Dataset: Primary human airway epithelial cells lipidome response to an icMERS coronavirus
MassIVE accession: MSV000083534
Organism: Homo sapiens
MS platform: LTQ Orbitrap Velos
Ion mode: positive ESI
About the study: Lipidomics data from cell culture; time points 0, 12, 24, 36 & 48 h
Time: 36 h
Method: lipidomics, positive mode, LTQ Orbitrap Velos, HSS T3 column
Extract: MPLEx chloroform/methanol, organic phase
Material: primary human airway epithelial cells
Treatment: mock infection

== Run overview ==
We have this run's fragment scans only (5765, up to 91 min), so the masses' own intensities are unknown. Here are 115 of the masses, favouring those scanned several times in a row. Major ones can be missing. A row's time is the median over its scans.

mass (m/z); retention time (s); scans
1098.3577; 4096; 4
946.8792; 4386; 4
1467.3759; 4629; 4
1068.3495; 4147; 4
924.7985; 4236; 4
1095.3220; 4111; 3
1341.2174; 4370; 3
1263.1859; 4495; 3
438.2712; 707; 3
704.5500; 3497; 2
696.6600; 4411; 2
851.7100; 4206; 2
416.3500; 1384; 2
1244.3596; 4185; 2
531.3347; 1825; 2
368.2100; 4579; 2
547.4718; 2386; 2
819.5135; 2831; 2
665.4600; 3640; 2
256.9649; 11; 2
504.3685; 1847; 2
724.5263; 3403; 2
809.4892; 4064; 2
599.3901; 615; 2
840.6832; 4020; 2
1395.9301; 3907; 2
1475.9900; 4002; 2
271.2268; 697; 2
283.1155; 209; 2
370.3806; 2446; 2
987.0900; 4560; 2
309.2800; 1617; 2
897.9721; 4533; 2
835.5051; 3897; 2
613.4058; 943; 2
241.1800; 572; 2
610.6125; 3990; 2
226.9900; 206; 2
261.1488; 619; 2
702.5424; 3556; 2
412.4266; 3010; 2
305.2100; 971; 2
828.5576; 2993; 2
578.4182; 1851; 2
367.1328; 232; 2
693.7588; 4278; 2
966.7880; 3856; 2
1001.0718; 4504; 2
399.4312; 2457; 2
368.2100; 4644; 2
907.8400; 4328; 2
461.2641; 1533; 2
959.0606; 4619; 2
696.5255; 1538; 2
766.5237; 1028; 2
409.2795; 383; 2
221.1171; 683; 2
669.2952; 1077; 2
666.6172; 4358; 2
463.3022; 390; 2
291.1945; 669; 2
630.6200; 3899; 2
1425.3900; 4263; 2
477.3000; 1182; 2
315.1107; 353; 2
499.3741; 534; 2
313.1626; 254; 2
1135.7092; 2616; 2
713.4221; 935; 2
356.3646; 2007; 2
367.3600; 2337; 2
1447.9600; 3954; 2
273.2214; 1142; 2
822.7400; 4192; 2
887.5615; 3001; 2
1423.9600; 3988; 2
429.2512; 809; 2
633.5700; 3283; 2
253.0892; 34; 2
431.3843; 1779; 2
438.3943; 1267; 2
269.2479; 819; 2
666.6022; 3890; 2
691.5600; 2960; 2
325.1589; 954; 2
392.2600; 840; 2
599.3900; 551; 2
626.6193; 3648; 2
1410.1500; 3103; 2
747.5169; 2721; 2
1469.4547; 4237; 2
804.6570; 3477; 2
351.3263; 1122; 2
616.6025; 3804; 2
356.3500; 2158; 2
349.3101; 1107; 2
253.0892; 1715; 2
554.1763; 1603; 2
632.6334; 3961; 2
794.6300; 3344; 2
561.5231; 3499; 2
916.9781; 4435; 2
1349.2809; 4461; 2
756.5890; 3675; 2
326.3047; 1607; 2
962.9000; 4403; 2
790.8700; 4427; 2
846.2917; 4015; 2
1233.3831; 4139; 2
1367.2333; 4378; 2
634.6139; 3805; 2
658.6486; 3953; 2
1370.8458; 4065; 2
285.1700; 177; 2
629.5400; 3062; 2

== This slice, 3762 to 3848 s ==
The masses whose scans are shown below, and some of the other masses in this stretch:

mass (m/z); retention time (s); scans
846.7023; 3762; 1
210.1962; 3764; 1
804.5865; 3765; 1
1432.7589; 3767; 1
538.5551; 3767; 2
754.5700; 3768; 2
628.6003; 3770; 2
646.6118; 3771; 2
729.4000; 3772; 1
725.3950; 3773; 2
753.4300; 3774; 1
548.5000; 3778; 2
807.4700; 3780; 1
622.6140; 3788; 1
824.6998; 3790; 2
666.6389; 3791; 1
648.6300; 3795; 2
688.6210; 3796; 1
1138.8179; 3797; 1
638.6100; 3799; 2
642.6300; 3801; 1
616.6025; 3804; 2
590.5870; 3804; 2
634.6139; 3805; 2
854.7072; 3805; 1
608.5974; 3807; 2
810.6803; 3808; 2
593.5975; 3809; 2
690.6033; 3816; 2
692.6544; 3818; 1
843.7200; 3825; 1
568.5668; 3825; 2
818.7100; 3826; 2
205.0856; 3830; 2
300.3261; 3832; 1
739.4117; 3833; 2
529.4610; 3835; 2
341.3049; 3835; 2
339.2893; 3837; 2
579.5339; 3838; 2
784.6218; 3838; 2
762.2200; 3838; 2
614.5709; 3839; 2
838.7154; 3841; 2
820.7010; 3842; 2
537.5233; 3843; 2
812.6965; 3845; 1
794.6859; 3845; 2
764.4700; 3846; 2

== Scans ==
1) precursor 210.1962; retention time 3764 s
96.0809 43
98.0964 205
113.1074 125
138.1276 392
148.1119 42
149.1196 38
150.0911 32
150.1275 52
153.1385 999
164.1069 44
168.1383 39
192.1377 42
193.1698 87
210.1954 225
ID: C12H24N3+; most likely C12H23N3 as [M+H]+. No structure assigned.
Fragment ions: 96.0809 C6H10N+ (loss of C6H14N2); 98.0964 C6H12N+ (loss of C6H12N2); 113.1074 C6H13N2+ (loss of C6H11N); 138.1276 C9H16N+ (loss of C3H8N2); 150.1275 C10H16N+ (loss of C2H8N2); 153.1385 C9H17N2+ (loss of C3H7N); 193.1698 C12H21N2+ (loss of NH3); 210.1954 C12H24N3+ (precursor)

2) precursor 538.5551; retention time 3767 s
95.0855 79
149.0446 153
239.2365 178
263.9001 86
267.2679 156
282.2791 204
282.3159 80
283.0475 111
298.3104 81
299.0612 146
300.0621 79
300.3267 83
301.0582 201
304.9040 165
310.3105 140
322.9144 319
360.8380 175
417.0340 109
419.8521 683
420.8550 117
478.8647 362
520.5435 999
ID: Best ion formula, uncertain: C35H72NO2+.

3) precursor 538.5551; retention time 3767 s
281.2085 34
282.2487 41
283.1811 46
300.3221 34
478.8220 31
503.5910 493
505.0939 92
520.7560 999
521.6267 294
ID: Best ion formula, uncertain: C35H72NO2+. This scan alone may not settle the call. Much of the strong signal is not assigned to this ion.

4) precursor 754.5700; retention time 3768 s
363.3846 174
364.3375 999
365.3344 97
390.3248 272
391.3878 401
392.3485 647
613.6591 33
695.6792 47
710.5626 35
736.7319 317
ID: Ion formula C43H81NO7P+; adduct and structure open. This scan alone may not settle the call.

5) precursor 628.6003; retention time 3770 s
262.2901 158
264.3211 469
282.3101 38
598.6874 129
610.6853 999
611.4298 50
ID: Ion formula C42H78NO2+; adduct and structure open. This scan alone may not settle the call. Much of the strong signal is not assigned to this ion.

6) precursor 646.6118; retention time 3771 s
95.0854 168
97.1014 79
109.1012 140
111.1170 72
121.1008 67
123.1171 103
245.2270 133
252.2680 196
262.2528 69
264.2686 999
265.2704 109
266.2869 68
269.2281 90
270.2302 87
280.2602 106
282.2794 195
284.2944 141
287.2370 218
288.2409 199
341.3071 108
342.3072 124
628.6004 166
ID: Cer 18:1;O2/24:2, C42H79NO3, [M+H]+; ceramide by its class-specific fragments.
Fragment ions: 95.0854 C7H11+; 97.1014 C7H13+; 109.1012 C8H13+; 111.1170 C8H15+; 121.1008 C9H13+; 123.1171 C9H15+; 245.2270 C18H29+; 252.2680 C17H34N+; 262.2528 C18H32N+; 264.2686 C18H34N+; 269.2281 C20H29+; 282.2794 C18H36NO+; 284.2944 C18H38NO+; 287.2370 C20H31O+; 628.6004 C42H78NO2+ (loss of H2O)

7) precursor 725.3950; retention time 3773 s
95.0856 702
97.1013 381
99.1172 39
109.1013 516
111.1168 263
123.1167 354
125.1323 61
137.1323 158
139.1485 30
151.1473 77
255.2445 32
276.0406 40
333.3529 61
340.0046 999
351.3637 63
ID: Low-mass fragments fit 137.1323 C10H17+, 125.1323 C9H17+, 123.1167 C9H15+, 111.1168 C8H15+, 109.1013 C8H13+, 97.1013 C7H13+, 95.0856 C7H11+.

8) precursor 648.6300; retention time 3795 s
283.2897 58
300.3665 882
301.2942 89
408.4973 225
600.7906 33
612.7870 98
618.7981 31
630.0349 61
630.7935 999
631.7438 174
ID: Ion formula C42H82NO3+; adduct and structure open. This scan alone may not settle the call. Much of the strong signal is not assigned to this ion.

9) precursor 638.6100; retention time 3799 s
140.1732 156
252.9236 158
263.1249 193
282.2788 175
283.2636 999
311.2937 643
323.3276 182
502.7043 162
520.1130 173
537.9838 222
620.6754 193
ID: Tentative formulas, best first: C40H80NO4+ 0.34.

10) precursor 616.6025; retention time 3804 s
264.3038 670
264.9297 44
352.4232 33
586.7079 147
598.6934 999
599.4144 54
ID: Ion formula C41H78NO2+; adduct and structure open. This scan alone may not settle the call. Much of the strong signal is not assigned to this ion.

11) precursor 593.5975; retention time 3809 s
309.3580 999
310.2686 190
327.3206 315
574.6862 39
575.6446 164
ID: Ion formula C38H77N2O2+; adduct and structure open. This scan alone may not settle the call. Much of the strong signal is not assigned to this ion.

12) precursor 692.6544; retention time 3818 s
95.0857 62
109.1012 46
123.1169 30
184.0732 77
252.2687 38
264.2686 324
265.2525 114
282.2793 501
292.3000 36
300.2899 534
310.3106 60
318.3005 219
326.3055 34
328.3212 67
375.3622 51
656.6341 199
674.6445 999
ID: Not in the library, but it fragments like Cer 40:1;O2 offset by +70.0419 = +C4H6O. So [M+H]+ of C44H85NO4. The scaffold is a hypothesis.
Fragment ions: 95.0857 C7H11+; 109.1012 C8H13+; 123.1169 C9H15+; 252.2687 C17H34N+; 264.2686 C18H34N+; 282.2793 C18H36NO+; 300.2899 C18H38NO2+; 656.6341 C44H82NO2+ (loss of 2 H2O); 674.6445 C44H84NO3+ (loss of H2O)

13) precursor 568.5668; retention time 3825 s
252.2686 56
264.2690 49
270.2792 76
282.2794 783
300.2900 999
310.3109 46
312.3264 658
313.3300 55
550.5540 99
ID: Probably Cer 36:0;O2, C36H73NO3, as [M+H]+.
Fragment ions: 252.2686 C17H34N+; 264.2690 C18H34N+; 270.2792 C17H36NO+; 282.2794 C18H36NO+; 300.2900 C18H38NO2+; 310.3109 C20H40NO+; 312.3264 C20H42NO+; 550.5540 C36H72NO2+ (loss of H2O)

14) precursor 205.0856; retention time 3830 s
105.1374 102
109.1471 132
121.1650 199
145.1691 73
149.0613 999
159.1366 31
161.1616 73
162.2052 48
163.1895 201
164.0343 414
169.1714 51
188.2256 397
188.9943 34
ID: Best ion formula, uncertain: C12H13O3+. Much of the strong signal is not assigned to this ion.

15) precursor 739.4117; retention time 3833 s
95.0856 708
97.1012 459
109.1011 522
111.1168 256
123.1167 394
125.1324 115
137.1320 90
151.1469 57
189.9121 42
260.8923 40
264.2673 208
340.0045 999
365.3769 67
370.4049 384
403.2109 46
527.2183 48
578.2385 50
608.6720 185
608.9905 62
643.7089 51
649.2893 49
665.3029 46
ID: Low-mass fragments fit 137.1320 C10H17+, 125.1324 C9H17+, 123.1167 C9H15+, 111.1168 C8H15+, 109.1011 C8H13+, 97.1012 C7H13+, 95.0856 C7H11+.

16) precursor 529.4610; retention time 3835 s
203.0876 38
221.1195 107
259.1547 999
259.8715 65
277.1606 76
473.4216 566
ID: Ion formula C35H61O3+; adduct and structure open. This scan alone may not settle the call. Much of the strong signal is not assigned to this ion.

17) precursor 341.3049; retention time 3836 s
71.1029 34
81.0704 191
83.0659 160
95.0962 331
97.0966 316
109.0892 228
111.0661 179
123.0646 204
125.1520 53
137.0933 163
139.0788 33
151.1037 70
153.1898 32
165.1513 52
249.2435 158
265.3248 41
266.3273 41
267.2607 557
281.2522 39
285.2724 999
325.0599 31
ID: Ion formula C21H41O3+; adduct and structure open. This scan alone may not settle the call.

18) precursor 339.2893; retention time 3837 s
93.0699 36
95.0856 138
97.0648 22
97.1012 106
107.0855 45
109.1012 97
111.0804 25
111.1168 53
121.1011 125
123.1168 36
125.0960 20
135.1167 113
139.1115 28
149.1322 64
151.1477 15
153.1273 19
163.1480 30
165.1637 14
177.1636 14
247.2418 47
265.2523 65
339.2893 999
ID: C21H39O3+; most likely C21H40O4 as [M+H-H2O]+. No structure assigned.
Fragment ions: 93.0699 C7H9+; 95.0856 C7H11+; 97.0648 C6H9O+; 97.1012 C7H13+; 107.0855 C8H11+; 109.1012 C8H13+; 111.0804 C7H11O+; 111.1168 C8H15+; 121.1011 C9H13+; 123.1168 C9H15+; 125.0960 C8H13O+; 135.1167 C10H15+; 139.1115 C9H15O+; 149.1322 C11H17+ (loss of C10H22O3); 151.1477 C11H19+ (loss of C10H20O3); 153.1273 C10H17O+ (loss of C11H22O2); 163.1480 C12H19+ (loss of C9H20O3); 165.1637 C12H21+ (loss of C9H18O3); 177.1636 C13H21+ (loss of C8H18O3); 247.2418 C18H31+ (loss of C3H8O3); 265.2523 C18H33O+ (loss of C3H6O2); 339.2893 C21H39O3+ (precursor)

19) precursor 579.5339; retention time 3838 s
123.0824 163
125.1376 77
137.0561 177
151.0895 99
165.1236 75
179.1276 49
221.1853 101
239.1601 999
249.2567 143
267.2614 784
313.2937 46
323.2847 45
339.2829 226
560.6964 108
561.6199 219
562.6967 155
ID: Ion formula C37H71O4+; adduct and structure open. This scan alone may not settle the call.

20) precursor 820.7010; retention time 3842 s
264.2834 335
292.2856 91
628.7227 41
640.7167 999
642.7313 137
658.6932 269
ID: Ion formula C50H94NO7+; adduct and structure open. This scan alone may not settle the call. Much of the strong signal is not assigned to this ion.

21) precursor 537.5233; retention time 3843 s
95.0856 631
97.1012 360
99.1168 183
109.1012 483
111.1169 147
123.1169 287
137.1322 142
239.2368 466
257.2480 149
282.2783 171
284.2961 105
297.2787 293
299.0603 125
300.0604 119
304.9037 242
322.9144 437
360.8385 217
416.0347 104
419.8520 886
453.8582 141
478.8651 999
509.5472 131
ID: Low-mass fragments fit 137.1322 C10H17+, 123.1169 C9H15+, 111.1169 C8H15+, 109.1012 C8H13+, 99.1168 C7H15+, 97.1012 C7H13+, 95.0856 C7H11+.

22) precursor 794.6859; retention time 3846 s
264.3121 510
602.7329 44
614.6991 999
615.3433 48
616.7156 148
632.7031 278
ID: Ion formula C48H92NO7+; adduct and structure open. This scan alone may not settle the call.

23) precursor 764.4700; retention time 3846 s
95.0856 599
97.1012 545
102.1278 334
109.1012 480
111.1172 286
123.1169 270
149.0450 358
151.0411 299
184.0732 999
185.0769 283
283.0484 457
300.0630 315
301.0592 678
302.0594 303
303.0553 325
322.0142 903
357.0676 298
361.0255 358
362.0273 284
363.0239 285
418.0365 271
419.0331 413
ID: Low-mass fragments fit 123.1169 C9H15+, 111.1172 C8H15+, 109.1012 C8H13+, 102.1278 C6H16N+, 97.1012 C7H13+, 95.0856 C7H11+.

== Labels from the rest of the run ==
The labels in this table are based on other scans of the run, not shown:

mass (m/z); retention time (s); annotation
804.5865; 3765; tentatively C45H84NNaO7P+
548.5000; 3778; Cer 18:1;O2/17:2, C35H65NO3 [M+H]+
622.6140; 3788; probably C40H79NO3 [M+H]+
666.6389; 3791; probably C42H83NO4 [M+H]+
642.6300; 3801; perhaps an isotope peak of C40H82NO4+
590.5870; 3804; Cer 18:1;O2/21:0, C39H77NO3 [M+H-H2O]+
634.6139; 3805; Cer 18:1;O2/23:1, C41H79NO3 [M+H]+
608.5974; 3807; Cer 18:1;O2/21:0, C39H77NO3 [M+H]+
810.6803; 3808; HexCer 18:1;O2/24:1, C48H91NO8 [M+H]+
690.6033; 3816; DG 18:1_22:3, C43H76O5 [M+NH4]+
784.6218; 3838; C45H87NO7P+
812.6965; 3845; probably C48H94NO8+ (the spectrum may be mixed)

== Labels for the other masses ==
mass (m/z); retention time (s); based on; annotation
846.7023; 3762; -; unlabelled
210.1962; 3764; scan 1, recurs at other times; probably C12H23N3 [M+H]+ (perhaps background, or a peak's tail)
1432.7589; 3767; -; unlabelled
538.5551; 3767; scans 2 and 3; tentatively C35H72NO2+
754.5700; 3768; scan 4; probably C43H81NO7P+
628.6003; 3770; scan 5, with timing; probably [M+H-H2O]+ of the molecule that gives 646.6118 (Cer 18:1;O2/24:2)
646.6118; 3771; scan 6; Cer 18:1;O2/24:2, C42H79NO3 [M+H]+
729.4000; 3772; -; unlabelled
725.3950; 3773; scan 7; unlabelled
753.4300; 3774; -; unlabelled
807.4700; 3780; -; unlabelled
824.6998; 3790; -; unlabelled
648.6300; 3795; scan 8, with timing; probably [M+H-H2O]+ of the molecule that gives 666.6389 (C42H83NO4)
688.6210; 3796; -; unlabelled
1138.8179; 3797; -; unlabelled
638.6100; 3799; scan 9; unlabelled
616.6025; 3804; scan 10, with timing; probably [M+H-H2O]+ of the molecule that gives 634.6139 (Cer 18:1;O2/23:1)
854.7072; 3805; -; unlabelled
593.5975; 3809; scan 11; probably C38H77N2O2+ (the spectrum may be mixed)
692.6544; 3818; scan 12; probably C44H85NO4 [M+H]+
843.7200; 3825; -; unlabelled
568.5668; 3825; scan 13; likely Cer 36:0;O2, C36H73NO3 [M+H]+
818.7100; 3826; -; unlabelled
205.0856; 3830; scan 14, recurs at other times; tentatively C12H13O3+ (the spectrum may be mixed) (perhaps background, or a peak's tail)
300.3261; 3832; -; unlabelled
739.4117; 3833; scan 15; unlabelled
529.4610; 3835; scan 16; probably C35H61O3+ (the spectrum may be mixed)
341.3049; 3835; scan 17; probably C21H41O3+
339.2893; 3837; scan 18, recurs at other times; probably C21H40O4 [M+H-H2O]+ (perhaps background, or a peak's tail)
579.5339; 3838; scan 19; probably C37H71O4+
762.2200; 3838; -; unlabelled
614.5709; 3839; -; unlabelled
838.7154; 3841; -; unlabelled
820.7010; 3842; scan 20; probably C50H94NO7+ (the spectrum may be mixed)
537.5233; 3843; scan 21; unlabelled
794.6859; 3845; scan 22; probably C48H92NO7+
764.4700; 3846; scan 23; unlabelled

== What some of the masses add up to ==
- At 3771 s, 2 masses probably come from one molecule, Cer 18:1;O2/24:2 (C42H79NO3): 646.6118 [M+H]+ and 628.6003 [M+H-H2O]+.
- At 3791 s, 2 masses probably come from one molecule, C42H83NO4: 666.6389 [M+H]+ and 648.6300 [M+H-H2O]+.
- At 3805 s, 2 masses probably come from one molecule, Cer 18:1;O2/23:1 (C41H79NO3): 634.6139 [M+H]+ and 616.6025 [M+H-H2O]+.